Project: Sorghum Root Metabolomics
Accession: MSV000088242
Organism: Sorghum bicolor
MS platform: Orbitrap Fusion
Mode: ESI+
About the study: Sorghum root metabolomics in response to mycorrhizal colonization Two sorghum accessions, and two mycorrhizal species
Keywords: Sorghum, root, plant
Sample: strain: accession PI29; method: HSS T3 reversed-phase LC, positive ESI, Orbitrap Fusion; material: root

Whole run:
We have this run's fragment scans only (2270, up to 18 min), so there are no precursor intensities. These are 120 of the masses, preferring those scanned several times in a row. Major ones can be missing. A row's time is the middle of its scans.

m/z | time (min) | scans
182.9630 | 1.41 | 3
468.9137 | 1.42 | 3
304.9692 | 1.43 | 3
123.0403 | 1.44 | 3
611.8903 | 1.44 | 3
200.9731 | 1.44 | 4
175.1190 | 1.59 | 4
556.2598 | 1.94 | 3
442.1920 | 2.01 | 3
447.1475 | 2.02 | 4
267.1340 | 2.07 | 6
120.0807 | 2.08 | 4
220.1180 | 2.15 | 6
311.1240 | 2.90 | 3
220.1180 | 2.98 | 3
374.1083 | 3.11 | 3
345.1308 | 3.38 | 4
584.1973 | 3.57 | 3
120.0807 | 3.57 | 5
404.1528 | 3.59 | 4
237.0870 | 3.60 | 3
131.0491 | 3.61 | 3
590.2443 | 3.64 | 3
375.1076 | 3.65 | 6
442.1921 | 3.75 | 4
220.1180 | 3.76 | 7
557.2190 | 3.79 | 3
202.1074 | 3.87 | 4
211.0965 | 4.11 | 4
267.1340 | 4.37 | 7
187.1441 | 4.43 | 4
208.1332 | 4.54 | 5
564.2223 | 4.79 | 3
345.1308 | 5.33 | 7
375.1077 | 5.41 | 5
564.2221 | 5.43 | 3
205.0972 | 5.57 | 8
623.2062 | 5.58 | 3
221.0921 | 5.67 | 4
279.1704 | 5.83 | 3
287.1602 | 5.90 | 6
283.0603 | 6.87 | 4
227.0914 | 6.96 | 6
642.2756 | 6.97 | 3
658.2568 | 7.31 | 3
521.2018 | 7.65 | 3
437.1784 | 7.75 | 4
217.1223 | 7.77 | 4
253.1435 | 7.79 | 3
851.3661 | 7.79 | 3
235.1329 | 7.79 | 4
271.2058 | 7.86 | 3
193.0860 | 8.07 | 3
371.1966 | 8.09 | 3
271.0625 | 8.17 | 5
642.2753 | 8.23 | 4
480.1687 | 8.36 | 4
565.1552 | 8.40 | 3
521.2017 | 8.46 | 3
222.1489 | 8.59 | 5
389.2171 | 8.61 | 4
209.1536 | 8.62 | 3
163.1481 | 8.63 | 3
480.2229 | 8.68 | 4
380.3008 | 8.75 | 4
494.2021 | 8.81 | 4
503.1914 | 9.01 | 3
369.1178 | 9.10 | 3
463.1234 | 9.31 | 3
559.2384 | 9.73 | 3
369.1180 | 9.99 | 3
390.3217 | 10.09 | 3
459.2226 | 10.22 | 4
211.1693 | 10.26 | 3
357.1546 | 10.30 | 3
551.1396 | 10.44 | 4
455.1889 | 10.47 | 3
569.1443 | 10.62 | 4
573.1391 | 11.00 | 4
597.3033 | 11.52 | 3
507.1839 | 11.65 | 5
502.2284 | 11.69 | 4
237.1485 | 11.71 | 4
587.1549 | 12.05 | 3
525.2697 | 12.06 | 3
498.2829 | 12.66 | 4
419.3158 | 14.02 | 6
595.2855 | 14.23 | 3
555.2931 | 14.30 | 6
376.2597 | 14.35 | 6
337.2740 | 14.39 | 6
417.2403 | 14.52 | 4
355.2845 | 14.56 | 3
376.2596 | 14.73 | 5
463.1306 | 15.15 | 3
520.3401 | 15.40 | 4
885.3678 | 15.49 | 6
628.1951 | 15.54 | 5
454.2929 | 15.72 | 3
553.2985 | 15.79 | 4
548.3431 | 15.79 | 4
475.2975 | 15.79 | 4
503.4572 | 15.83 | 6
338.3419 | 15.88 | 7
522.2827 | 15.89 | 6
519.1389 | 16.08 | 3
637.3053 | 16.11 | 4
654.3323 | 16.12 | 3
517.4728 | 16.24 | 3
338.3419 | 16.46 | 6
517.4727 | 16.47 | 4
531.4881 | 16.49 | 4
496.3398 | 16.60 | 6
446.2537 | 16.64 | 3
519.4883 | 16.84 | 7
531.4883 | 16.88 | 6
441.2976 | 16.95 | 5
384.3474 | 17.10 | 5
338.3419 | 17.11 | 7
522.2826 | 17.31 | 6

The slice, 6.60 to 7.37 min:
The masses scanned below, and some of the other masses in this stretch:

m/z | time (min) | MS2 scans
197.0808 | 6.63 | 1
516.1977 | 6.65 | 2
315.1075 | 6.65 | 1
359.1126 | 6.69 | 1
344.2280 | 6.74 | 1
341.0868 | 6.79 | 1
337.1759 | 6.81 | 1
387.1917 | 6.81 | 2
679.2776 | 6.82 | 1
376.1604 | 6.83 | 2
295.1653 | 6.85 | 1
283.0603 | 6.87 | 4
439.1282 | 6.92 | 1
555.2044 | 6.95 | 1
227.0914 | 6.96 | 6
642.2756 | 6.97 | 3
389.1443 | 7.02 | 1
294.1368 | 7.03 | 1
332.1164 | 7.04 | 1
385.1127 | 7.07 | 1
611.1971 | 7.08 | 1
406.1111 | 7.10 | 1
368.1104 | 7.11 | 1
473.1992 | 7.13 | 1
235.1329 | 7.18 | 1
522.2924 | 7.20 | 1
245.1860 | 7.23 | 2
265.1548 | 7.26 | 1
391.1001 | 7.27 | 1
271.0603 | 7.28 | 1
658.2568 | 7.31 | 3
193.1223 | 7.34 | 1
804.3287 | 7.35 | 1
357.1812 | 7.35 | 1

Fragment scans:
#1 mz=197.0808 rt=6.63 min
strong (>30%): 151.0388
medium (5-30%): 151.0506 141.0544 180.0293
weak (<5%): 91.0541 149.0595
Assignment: [M+H]+ of C10H12O4; best candidate, uncertain: beta-Hydroxypropiovanillone, COc1cc(C(=O)CCO)ccc1O. Likely class: Organooxygen compounds.
Chance of each structure for C10H12O4 [M+H]+:
  beta-Hydroxypropiovanillone, COc1cc(C(=O)CCO)ccc1O 0.67
  Ethyl vanillate, CCOC(=O)c1ccc(O)c(OC)c1 0.04
  none of these 0.29
Peaks:
  m/z 151.0388 C8H7O3+ (C2H6O lost)
  m/z 141.0544 C7H9O3+ (C3H4O lost)
  m/z 91.0541 C7H7+

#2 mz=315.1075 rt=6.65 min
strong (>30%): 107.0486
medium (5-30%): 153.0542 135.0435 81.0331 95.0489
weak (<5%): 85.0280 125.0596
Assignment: C14H19O8+; most likely C14H18O8 as [M+H]+. No structure assigned.
Peaks:
  m/z 153.0542 C8H9O3+
  m/z 135.0435 C8H7O2+
  m/z 125.0596 C7H9O2+
  m/z 107.0486 C7H7O+
  m/z 95.0489 C6H7O+
  m/z 85.0280 C4H5O2+
  m/z 81.0331 C5H5O+

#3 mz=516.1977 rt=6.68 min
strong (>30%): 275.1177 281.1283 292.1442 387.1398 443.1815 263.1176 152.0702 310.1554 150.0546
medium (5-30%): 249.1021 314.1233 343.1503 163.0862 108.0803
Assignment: C25H30N3O9+; most likely C25H29N3O9 as [M+H]+. No structure assigned.
Chance of each structure for C25H29N3O9 [M+H]+:
  Cc1ncc(COC2OC(CO)C(O)C(O)C2O)c(C2NC(C(=O)O)Cc3c2[nH]c2ccccc32)c1O (in silico) 0.21
  none of these 0.79
Peaks:
  m/z 387.1398 C16H23N2O9+
  m/z 314.1233 C14H20NO7+
  m/z 310.1554 C20H22O3+•
  m/z 292.1442 C18H18N3O+
  m/z 281.1283 C17H17N2O2+
  m/z 275.1177 C18H15N2O+
  m/z 263.1176 C17H15N2O+
  m/z 249.1021 C16H13N2O+
  m/z 163.0862 C9H11N2O+
  m/z 152.0702 C8H10NO2+
  m/z 150.0546 C8H8NO2+
  m/z 108.0803 C7H10N+

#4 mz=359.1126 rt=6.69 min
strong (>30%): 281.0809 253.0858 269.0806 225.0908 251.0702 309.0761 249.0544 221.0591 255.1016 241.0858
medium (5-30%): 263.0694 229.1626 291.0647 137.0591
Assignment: C19H19O7+; most likely C19H18O7 as [M+H]+. No structure assigned.
Peaks:
  m/z 291.0647 C18H11O4+
  m/z 281.0809 C17H13O4+ (C2H6O3 lost)
  m/z 269.0806 C16H13O4+ (C3H6O3 lost)
  m/z 263.0694 C17H11O3+
  m/z 255.1016 C16H15O3+
  m/z 253.0858 C16H13O3+
  m/z 251.0702 C16H11O3+
  m/z 249.0544 C16H9O3+
  m/z 241.0858 C15H13O3+
  m/z 225.0908 C15H13O2+
  m/z 221.0591 C15H9O2+
  m/z 137.0591 C8H9O2+

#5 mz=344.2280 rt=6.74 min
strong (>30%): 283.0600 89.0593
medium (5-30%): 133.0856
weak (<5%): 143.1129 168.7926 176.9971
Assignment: Composition C14H34NO8+; not identified further. Some main peaks are unassigned, so the spectrum may be mixed.

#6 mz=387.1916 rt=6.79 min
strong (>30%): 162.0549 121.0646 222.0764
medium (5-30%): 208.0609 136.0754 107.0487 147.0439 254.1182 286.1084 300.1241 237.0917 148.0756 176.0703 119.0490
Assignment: C21H27N2O5+; most likely C21H27N2O5 as [M]+. No structure assigned. Likely class: Carboxylic acids and derivatives.
Chance of each structure for C21H27N2O5 [M]+:
  C[N+](C)(C)C(Cc1ccc(O)cc1)C(=O)NC(Cc1ccc(O)cc1)C(=O)O (in silico) 0.22
  none of these 0.78
Peaks:
  m/z 300.1241 C20H16N2O+•
  m/z 286.1084 C19H14N2O+•
  m/z 222.0764 C11H12NO4+
  m/z 208.0609 C10H10NO4+
  m/z 176.0703 C10H10NO2+
  m/z 162.0549 C9H8NO2+
  m/z 148.0756 C9H10NO+
  m/z 147.0439 C9H7O2+
  m/z 136.0754 C8H10NO+
  m/z 121.0646 C8H9O+
  m/z 119.0490 C8H7O+
  m/z 107.0487 C7H7O+

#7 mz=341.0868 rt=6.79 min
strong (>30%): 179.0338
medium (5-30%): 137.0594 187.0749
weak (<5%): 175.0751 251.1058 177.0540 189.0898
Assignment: C15H17O9+; most likely C15H16O9 as [M+H]+. No structure assigned.
Peaks:
  m/z 187.0749 C12H11O2+
  m/z 179.0338 C9H7O4+
  m/z 175.0751 C11H11O2+
  m/z 137.0594 C8H9O2+

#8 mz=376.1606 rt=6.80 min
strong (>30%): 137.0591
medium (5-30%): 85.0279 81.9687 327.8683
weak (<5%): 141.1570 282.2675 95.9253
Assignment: Composition C16H26NO9+; not identified further.
Peaks:
  m/z 137.0591 C8H9O2+
  m/z 85.0279 C4H5O2+

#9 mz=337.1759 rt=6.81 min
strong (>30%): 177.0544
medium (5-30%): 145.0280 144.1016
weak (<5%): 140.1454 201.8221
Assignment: C17H25N2O5+; most likely C17H24N2O5 as [M+H]+. No structure assigned.
Peaks:
  m/z 177.0544 C10H9O3+
  m/z 145.0280 C9H5O2+
  m/z 144.1016 C7H14NO2+

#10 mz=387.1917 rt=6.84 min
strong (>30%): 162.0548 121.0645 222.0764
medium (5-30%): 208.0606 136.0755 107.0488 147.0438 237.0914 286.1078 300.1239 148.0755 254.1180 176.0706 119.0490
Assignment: C21H27N2O5+; most likely C21H27N2O5 as [M]+. No structure assigned. Likely class: Carboxylic acids and derivatives.
Chance of each structure for C21H27N2O5 [M]+:
  C[N+](C)(C)C(Cc1ccc(O)cc1)C(=O)NC(Cc1ccc(O)cc1)C(=O)O (in silico) 0.22
  none of these 0.78
Peaks:
  m/z 222.0764 C11H12NO4+
  m/z 208.0606 C10H10NO4+
  m/z 176.0706 C10H10NO2+
  m/z 162.0548 C9H8NO2+
  m/z 148.0755 C9H10NO+
  m/z 147.0438 C9H7O2+
  m/z 136.0755 C8H10NO+
  m/z 121.0645 C8H9O+
  m/z 119.0490 C8H7O+
  m/z 107.0488 C7H7O+

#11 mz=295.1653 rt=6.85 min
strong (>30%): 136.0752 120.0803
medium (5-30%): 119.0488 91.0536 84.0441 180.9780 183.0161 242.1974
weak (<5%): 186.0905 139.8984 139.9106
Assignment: C15H23N2O4+; most likely C15H22N2O4 as [M+H]+. No structure assigned. Likely class: Carboxylic acids and derivatives.
Chance of each structure for C15H22N2O4 [M+H]+:
  H-Tyr-Ile-OH, CCC(C)C(NC(=O)C(N)Cc1ccc(O)cc1)C(=O)O 0.14
  H-Tyr-Leu-OH, CC(C)CC(NC(=O)C(N)Cc1ccc(O)cc1)C(=O)O 0.13
  none of these 0.73
Peaks:
  m/z 186.0905 C12H12NO+
  m/z 136.0752 C8H10NO+
  m/z 120.0803 C8H10N+
  m/z 119.0488 C8H7O+
  m/z 91.0536 C7H7+
  m/z 84.0441 C4H6NO+

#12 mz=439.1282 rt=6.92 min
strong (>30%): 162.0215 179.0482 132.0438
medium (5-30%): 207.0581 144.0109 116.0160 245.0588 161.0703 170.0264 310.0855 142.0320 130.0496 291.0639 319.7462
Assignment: C18H23N4O7S+; most likely C18H22N4O7S as [M+H]+. No structure assigned. Likely class: Carboxylic acids and derivatives.
Peaks:
  m/z 310.0855 C13H16N3O4S+
  m/z 291.0639 C10H15N2O6S+
  m/z 207.0581 C10H11N2OS+
  m/z 170.0264 C7H8NO2S+
  m/z 162.0215 C5H8NO3S+
  m/z 161.0703 C9H9N2O+
  m/z 144.0109 C5H6NO2S+
  m/z 142.0320 C6H8NOS+
  m/z 132.0438 C8H6NO+
  m/z 130.0496 C5H8NO3+
  m/z 116.0160 C4H6NOS+

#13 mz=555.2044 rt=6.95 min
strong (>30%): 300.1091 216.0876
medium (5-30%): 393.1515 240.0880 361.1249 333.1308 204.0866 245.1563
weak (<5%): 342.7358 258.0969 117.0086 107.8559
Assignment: Losses from the precursor: C6H10O5 to 393.1515. No formula scored well. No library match.

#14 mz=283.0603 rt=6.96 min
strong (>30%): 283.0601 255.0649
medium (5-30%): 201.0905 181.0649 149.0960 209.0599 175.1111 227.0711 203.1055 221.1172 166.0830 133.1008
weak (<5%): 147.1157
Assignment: C16H11O5+; most likely C16H10O5 as [M+H]+. No structure assigned.

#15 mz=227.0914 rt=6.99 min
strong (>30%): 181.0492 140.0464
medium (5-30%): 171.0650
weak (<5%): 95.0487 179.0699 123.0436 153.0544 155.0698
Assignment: Composition C11H15O5+; not identified further. Likely class: Organooxygen compounds.
Peaks:
  m/z 181.0492 C9H9O4+ (C2H6O lost)
  m/z 171.0650 C8H11O4+ (C3H4O lost)
  m/z 140.0464 C7H8O3+•
  m/z 95.0487 C6H7O+

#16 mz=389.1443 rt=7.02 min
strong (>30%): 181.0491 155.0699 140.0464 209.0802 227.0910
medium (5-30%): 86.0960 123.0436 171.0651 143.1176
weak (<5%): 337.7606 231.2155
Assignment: C17H25O10+ fits the precursor's mass; [M+H]+ of C17H24O10. Structure not assigned.
Peaks:
  m/z 227.0910 C11H15O5+
  m/z 209.0802 C11H13O4+
  m/z 181.0491 C9H9O4+
  m/z 171.0651 C8H11O4+
  m/z 155.0699 C8H11O3+
  m/z 140.0464 C7H8O3+•
  m/z 123.0436 C7H7O2+

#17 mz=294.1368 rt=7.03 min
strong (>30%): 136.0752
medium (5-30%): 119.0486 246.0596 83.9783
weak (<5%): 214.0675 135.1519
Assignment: Ion formula probably C15H21ClN3O+.
Peaks:
  m/z 136.0752 C8H10NO+
  m/z 119.0486 C8H7O+

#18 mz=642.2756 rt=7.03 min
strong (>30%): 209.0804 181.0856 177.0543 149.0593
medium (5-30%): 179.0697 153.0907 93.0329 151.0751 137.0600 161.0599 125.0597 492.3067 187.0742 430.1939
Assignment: C30H44NO14+; most likely C30H40O14 as [M+NH4]+. No structure assigned.
Peaks:
  m/z 209.0804 C11H13O4+
  m/z 187.0742 C12H11O2+
  m/z 181.0856 C10H13O3+
  m/z 179.0697 C10H11O3+
  m/z 177.0543 C10H9O3+
  m/z 161.0599 C10H9O2+
  m/z 153.0907 C9H13O2+
  m/z 151.0751 C9H11O2+
  m/z 149.0593 C9H9O2+
  m/z 137.0600 C8H9O2+
  m/z 125.0597 C7H9O2+
  m/z 93.0329 C6H5O+

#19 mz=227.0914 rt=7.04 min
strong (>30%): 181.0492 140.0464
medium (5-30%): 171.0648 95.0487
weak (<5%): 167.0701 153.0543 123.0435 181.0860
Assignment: Composition C11H15O5+; not identified further. Likely class: Organooxygen compounds.
Peaks:
  m/z 181.0492 C9H9O4+ (C2H6O lost)
  m/z 171.0648 C8H11O4+ (C3H4O lost)
  m/z 167.0701 C9H11O3+ (C2H4O2 lost)
  m/z 140.0464 C7H8O3+•
  m/z 95.0487 C6H7O+

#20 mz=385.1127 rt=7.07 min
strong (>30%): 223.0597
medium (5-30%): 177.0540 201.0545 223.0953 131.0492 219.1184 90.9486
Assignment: Formula only (level 4): C17H20O10, [M+H]+.
Peaks:
  m/z 223.0953 C12H15O4+
  m/z 223.0597 C11H11O5+
  m/z 201.0545 C12H9O3+
  m/z 177.0540 C10H9O3+
  m/z 131.0492 C9H7O+

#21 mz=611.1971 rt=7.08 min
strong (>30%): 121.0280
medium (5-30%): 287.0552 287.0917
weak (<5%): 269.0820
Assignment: Composition C28H35O15+; not identified further.
Peaks:
  m/z 287.0552 C15H11O6+
  m/z 121.0280 C7H5O2+

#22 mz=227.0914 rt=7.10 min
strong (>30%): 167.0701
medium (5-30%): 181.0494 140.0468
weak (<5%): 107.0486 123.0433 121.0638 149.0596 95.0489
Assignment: C11H15O5+; most likely C11H14O5 as [M+H]+. No structure assigned.
Peaks:
  m/z 181.0494 C9H9O4+ (C2H6O lost)
  m/z 167.0701 C9H11O3+ (C2H4O2 lost)
  m/z 149.0596 C9H9O2+ (C2H6O3 lost)
  m/z 123.0433 C7H7O2+
  m/z 121.0638 C8H9O+
  m/z 107.0486 C7H7O+

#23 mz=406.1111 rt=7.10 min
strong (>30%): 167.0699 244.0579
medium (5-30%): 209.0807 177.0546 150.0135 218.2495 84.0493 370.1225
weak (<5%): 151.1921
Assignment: Losses from the precursor: C6H10O5 to 244.0579. Candidate ion formulas, none certain: C17H21NNaO9+ 0.69; C12H25NO12P+ 0.09. Top candidate: [M+Na]+ of C17H21NO9. Assuming C17H21NNaO9+: fragment formulas: 244.0579 C11H11NNaO4+, 209.0807 C11H13O4+, 177.0546 C10H9O3+, 167.0699 C9H11O3+. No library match.

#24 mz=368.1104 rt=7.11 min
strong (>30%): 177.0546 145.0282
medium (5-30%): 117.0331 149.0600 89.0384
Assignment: Small ions: 89.0384 C7H5+. Candidate ion formulas, none certain: C13H23NO9P+ 0.13. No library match.

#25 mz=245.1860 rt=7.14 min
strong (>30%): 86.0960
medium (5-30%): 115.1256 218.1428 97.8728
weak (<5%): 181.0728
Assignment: C12H25N2O3+; most likely C12H24N2O3 as [M+H]+. No structure assigned. Likely class: Carboxylic acids and derivatives.
Peaks:
  m/z 86.0960 C5H12N+

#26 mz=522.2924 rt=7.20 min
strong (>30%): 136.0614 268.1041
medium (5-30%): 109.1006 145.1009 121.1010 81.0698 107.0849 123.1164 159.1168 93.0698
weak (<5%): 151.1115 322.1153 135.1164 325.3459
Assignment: Small ions: 159.1168 C12H15+, 145.1009 C11H13+, 136.0614 C5H6N5+, 123.1164 C9H15+, 121.1010 C9H13+, 109.1006 C8H13+, 107.0849 C8H11+, 93.0698 C7H9+, 81.0698 C6H9+. Often a marker: 136.0614 (protonated adenine); isomers are possible. Candidate ion formulas, none certain: C25H40N5O7+ 0.13. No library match.

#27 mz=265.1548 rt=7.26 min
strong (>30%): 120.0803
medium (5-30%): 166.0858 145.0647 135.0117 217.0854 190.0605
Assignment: C14H21N2O3+; most likely C14H20N2O3 as [M+H]+. No structure assigned. Likely class: Carboxylic acids and derivatives.
Chance of each structure for C14H20N2O3 [M+H]+:
  Valylphenylalanine, CC(C)C(N)C(=O)NC(Cc1ccccc1)C(=O)O 0.20
  none of these 0.80
Peaks:
  m/z 166.0858 C9H12NO2+ (C5H9NO lost)
  m/z 145.0647 C10H9O+
  m/z 120.0803 C8H10N+

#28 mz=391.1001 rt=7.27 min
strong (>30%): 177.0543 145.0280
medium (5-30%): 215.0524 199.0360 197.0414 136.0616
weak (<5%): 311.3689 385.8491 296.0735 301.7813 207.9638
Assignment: [M+Na]+ of C17H20O9; best candidate, uncertain: 3-O-Feruloylquinic acid, COc1cc(C=CC(=O)OC2CC(O)(C(=O)O)CC(O)C2O)ccc1O. Likely class: Organooxygen compounds.
Chance of each structure for C17H20O9 [M+Na]+:
  3-O-Feruloylquinic acid, COc1cc(C=CC(=O)OC2CC(O)(C(=O)O)CC(O)C2O)ccc1O 0.70
  4-Feruloylquinic acid, COc1cc(C=CC(=O)OC2C(O)CC(O)(C(=O)O)CC2O)ccc1O 0.09
  none of these 0.21
Peaks:
  m/z 215.0524 C7H12NaO6+
  m/z 199.0360 C10H8NaO3+
  m/z 197.0414 C7H10NaO5+
  m/z 177.0543 C10H9O3+
  m/z 145.0280 C9H5O2+

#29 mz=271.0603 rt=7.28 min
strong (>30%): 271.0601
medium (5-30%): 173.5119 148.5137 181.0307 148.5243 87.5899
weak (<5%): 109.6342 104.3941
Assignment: Composition C15H11O5+; not identified further. This scan alone may not settle the call.

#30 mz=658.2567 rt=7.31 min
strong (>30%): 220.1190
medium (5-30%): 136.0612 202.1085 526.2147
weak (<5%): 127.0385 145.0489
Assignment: Small ions: 136.0612 C5H6N5+. Often a marker: 136.0612 (protonated adenine); isomers are possible. Candidate ion formulas, none certain: C27H40N5O14+ 0.14. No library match.

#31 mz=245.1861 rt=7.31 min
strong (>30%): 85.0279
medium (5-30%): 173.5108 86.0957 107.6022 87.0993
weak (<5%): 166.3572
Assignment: C12H25N2O3+; most likely C12H24N2O3 as [M+H]+. No structure assigned.
Peaks:
  m/z 86.0957 C5H12N+
  m/z 85.0279 C4H5O2+

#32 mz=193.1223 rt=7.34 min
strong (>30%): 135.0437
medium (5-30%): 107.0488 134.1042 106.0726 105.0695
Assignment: C12H17O2+; most likely C12H16O2 as [M+H]+. No structure assigned.
Chance of each structure for C12H16O2 [M+H]+:
  Benzyl isovalerate, CC(C)CC(=O)OCc1ccccc1 0.14
  none of these 0.86
Peaks:
  m/z 135.0437 C8H7O2+ (C4H10 lost)
  m/z 107.0488 C7H7O+ (C5H10O lost)
  m/z 105.0695 C8H9+ (C4H8O2 lost)

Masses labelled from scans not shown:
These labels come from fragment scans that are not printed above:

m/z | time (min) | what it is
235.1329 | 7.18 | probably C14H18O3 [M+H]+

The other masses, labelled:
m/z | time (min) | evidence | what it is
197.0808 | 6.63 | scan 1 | tentatively beta-Hydroxypropiovanillone, C10H12O4 [M+H]+
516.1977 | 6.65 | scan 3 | probably C25H29N3O9 [M+H]+
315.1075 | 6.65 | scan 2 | probably C14H18O8 [M+H]+
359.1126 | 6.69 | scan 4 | probably C19H18O7 [M+H]+
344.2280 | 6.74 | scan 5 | probably C14H34NO8+ (the spectrum may be mixed)
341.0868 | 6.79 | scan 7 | probably C15H16O9 [M+H]+
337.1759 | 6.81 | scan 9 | probably C17H24N2O5 [M+H]+
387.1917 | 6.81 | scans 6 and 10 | probably C21H27N2O5 [M]+
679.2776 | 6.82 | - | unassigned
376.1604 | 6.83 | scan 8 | C16H26NO9+
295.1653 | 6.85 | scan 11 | probably C15H22N2O4 [M+H]+
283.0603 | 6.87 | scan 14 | probably C16H10O5 [M+H]+
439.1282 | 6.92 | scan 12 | probably C18H22N4O7S [M+H]+
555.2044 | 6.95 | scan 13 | unassigned
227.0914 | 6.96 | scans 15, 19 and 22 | probably C11H14O5 [M+H]+
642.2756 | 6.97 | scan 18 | probably C30H40O14 [M+NH4]+
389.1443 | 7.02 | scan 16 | probably C17H24O10 [M+H]+
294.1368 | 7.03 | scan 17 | tentatively C15H21ClN3O+
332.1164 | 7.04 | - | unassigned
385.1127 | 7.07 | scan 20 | probably C17H20O10 [M+H]+
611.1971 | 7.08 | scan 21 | C28H35O15+
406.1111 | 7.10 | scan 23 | unassigned
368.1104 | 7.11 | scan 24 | unassigned
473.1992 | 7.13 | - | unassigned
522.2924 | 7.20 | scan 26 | unassigned
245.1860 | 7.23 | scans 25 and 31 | probably C12H24N2O3 [M+H]+
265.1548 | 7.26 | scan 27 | probably C14H20N2O3 [M+H]+
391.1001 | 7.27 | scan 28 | tentatively 3-O-Feruloylquinic acid, C17H20O9 [M+Na]+
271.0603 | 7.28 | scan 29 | probably C15H11O5+
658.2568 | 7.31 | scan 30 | unassigned
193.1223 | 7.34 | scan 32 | probably C12H16O2 [M+H]+
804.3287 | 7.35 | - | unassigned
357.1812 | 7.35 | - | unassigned